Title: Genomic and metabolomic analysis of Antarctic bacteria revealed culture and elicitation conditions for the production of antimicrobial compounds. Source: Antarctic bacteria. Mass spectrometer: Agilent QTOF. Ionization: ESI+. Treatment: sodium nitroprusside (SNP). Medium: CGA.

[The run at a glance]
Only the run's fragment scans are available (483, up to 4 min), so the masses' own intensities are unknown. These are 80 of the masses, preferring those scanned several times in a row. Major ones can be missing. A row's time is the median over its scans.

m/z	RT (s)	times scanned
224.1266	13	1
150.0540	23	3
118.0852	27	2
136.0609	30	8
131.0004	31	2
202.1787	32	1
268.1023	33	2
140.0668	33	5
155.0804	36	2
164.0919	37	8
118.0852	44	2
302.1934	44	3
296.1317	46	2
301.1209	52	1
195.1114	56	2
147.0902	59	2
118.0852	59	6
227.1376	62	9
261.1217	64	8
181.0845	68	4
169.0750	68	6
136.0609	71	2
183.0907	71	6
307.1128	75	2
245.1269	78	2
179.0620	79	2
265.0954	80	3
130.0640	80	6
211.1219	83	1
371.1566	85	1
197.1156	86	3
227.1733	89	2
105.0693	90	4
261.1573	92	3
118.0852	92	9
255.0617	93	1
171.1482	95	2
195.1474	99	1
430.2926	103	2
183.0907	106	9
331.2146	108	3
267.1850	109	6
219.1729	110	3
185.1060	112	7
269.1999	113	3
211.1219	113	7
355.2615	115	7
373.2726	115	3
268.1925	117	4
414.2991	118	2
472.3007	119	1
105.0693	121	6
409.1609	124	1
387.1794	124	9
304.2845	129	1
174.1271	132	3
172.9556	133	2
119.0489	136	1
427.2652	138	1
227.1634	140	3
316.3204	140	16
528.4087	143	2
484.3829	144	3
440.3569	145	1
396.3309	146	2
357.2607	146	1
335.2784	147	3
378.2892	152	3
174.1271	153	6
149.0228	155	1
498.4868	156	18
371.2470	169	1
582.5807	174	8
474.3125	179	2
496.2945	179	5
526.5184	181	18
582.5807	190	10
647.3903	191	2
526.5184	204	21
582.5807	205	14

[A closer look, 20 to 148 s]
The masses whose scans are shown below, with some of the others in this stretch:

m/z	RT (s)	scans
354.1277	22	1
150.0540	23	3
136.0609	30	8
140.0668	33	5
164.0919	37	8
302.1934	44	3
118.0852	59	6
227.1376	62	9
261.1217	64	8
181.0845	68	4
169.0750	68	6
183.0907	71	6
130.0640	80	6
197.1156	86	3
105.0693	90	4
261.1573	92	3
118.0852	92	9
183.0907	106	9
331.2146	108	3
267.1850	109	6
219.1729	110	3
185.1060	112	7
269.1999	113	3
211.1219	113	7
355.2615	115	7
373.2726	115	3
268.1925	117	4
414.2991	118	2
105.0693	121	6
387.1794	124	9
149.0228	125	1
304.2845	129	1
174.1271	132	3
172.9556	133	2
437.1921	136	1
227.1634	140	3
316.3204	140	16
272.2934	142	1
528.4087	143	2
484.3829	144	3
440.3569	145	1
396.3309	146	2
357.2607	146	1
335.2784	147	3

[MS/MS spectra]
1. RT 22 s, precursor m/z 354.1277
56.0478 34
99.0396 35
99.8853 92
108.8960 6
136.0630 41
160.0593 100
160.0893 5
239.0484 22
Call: Tentatively Sutezolid, CC(=O)NCC1CN(c2ccc(N3CCSCC3)c(F)c2)C(=O)O1 (C16H20FN3O3S, [M+H]+).
Fragment ions:
239.0484: C10H11N2O3S+
160.0893: C6H14N3S+
160.0593: C7H11FNS+
56.0478: C3H6N+

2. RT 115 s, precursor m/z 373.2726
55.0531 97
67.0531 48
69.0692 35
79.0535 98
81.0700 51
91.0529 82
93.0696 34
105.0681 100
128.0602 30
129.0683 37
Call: Ion C24H37O3+, likely [M+H]+ of C24H36O3; structure open.
Fragment ions:
129.0683: C10H9+
105.0681: C8H9+
93.0696: C7H9+
91.0529: C7H7+
81.0700: C6H9+
79.0535: C6H7+
69.0692: C5H9+
67.0531: C5H7+
55.0531: C4H7+

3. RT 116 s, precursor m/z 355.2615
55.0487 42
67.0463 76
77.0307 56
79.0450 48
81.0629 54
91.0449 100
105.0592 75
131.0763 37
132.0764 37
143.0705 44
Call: Elutes with scan 2, and the two masses fit one molecule, C24H36O3, as [M+H]+ there and [M+H-H2O]+ here. From this scan alone: Formula: undetermined. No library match.

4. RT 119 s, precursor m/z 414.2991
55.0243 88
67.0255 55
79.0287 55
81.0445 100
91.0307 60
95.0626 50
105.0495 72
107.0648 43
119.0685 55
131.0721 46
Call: Composition C26H40NO3+; not identified further. A better scan would help confirm this. Much of the strong signal is not assigned to this ion.

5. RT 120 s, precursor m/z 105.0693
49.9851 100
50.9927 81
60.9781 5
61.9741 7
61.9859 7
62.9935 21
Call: Ion formula probably C8H9+. Much of the strong signal is not assigned to this ion.

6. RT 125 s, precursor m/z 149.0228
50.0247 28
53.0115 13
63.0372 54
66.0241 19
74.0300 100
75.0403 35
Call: Ion formula probably C8H5O3+. A better scan would help confirm this. Much of the strong signal is not assigned to this ion.

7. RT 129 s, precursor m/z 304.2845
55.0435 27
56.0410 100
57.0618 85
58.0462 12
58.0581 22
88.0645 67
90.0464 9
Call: Ion formula probably C17H38NO3+. Another ion of the same compound would help confirm this. Much of the strong signal is not assigned to this ion.

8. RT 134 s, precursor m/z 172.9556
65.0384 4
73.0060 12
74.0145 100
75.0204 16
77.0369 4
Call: Candidate ion formulas, none certain: C7H3Cl2O+ 0.67. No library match.

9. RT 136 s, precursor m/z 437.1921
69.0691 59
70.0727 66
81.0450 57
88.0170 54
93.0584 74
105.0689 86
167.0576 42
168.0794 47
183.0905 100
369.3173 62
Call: Ion formula probably C24H30NaO6+. A better scan would help confirm this. Much of the strong signal is not assigned to this ion.

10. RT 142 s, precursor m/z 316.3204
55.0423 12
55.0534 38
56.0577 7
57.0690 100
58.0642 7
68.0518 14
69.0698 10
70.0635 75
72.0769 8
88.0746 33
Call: Tentatively 2-[2-hydroxyethyl(pentadecyl)amino]ethanol, CCCCCCCCCCCCCCCN(CCO)CCO or a related isomer (C19H41NO2, [M+H]+). Likely class: Organonitrogen compounds.
Fragment ions:
88.0746: C4H10NO+
70.0635: C4H8N+
69.0698: C5H9+
58.0642: C3H8N+
57.0690: C4H9+
55.0534: C4H7+

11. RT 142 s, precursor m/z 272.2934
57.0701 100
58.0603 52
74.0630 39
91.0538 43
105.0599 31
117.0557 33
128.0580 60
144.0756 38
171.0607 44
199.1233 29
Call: Ion formula probably C17H38NO+. A better scan would help confirm this. Much of the strong signal is not assigned to this ion.

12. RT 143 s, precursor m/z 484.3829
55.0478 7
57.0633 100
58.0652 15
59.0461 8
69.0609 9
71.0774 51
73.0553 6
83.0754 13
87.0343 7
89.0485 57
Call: Ion formula probably C24H54NO8+. A better scan would help confirm this. Much of the strong signal is not assigned to this ion.

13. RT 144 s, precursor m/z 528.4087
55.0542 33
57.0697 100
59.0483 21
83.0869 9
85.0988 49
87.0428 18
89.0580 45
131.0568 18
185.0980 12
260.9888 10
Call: Tentatively CCCCCCCCCCOCCOCCOCCOCCOCCOCCOCCOCCO or a related isomer (C26H54O9, [M+NH4]+). Likely class: Organooxygen compounds.
Fragment ions:
89.0580: C4H9O2+
87.0428: C4H7O2+
83.0869: C6H11+
59.0483: C3H7O+
57.0697: C4H9+
55.0542: C4H7+

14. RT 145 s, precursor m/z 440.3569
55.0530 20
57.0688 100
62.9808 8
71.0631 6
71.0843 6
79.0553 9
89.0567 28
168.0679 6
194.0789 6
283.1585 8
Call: Tentatively CCCCCCCCCCOCCOCCOCCOCCOCCOCCO or a related isomer (C22H46O7, [M+NH4]+). A better scan would help confirm this.
Fragment ions:
79.0553: C6H7+
71.0843: C5H11+
57.0688: C4H9+
55.0530: C4H7+

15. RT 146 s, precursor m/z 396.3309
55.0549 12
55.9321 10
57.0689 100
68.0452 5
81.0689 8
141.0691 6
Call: Ion C20H46NO6+, likely [M+NH4]+ of C20H42O6; structure open. Likely class: Organooxygen compounds. A better scan would help confirm this.
Fragment ions:
81.0689: C6H9+
57.0689: C4H9+
55.0549: C4H7+

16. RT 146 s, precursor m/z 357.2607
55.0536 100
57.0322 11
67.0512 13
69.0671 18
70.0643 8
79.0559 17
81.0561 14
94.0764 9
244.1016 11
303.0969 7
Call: Ion C20H37O5+, likely [M+H]+ of C20H36O5; structure open. A better scan would help confirm this.
Fragment ions:
57.0322: C3H5O+
55.0536: C4H7+

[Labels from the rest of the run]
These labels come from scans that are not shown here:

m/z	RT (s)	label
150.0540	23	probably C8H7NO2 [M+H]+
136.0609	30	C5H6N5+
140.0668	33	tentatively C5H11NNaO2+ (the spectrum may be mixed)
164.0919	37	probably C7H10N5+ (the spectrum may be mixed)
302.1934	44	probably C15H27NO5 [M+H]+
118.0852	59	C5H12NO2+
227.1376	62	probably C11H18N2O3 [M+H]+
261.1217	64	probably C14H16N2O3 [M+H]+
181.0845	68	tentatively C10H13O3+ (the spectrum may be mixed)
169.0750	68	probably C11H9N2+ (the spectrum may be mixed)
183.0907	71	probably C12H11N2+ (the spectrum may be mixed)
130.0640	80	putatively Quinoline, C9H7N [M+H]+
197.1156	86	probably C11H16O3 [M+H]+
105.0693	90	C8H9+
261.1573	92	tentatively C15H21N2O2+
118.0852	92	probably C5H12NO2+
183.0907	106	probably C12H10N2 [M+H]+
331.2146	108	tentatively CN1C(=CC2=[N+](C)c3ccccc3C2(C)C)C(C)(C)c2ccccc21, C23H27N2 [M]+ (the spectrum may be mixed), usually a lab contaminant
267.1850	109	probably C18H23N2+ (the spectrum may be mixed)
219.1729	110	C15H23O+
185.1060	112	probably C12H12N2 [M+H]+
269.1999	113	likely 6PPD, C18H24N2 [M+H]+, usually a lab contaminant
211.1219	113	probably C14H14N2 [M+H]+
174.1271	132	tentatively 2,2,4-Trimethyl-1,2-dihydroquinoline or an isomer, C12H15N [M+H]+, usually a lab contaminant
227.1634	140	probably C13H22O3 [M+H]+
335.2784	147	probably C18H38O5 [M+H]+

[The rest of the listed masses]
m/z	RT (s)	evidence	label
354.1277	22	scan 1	tentatively Sutezolid, C16H20FN3O3S [M+H]+
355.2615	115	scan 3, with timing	probably [M+H-H2O]+ of the molecule that gives 373.2726 (C24H36O3)
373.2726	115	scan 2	probably C24H36O3 [M+H]+
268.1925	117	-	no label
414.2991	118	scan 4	probably C26H40NO3+ (the spectrum may be mixed)
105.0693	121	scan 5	tentatively C8H9+ (the spectrum may be mixed)
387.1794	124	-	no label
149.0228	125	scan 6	tentatively C8H5O3+ (the spectrum may be mixed)
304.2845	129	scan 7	tentatively C17H38NO3+ (the spectrum may be mixed)
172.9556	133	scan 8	no label
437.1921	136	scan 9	tentatively C24H30NaO6+ (the spectrum may be mixed)
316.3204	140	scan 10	tentatively 2-[2-hydroxyethyl(pentadecyl)amino]ethanol or an isomer, C19H41NO2 [M+H]+, usually a lab contaminant
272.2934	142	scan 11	tentatively C17H38NO+ (the spectrum may be mixed)
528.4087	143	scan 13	tentatively CCCCCCCCCCOCCOCCOCCOCCOCCOCCOCCOCCO or an isomer, C26H54O9 [M+NH4]+, usually a lab contaminant
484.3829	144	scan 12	tentatively C24H54NO8+ (the spectrum may be mixed)
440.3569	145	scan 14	tentatively CCCCCCCCCCOCCOCCOCCOCCOCCOCCO or an isomer, C22H46O7 [M+NH4]+, usually a lab contaminant
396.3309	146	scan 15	probably C20H42O6 [M+NH4]+
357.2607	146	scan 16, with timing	probably C20H36O5 [M+H]+, though it may just be [M+Na]+ of the molecule that gives 335.2784 (C18H38O5)

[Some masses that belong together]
- At 115 s, 2 masses probably come from one molecule, C24H36O3: 373.2726 [M+H]+ and 355.2615 [M+H-H2O]+.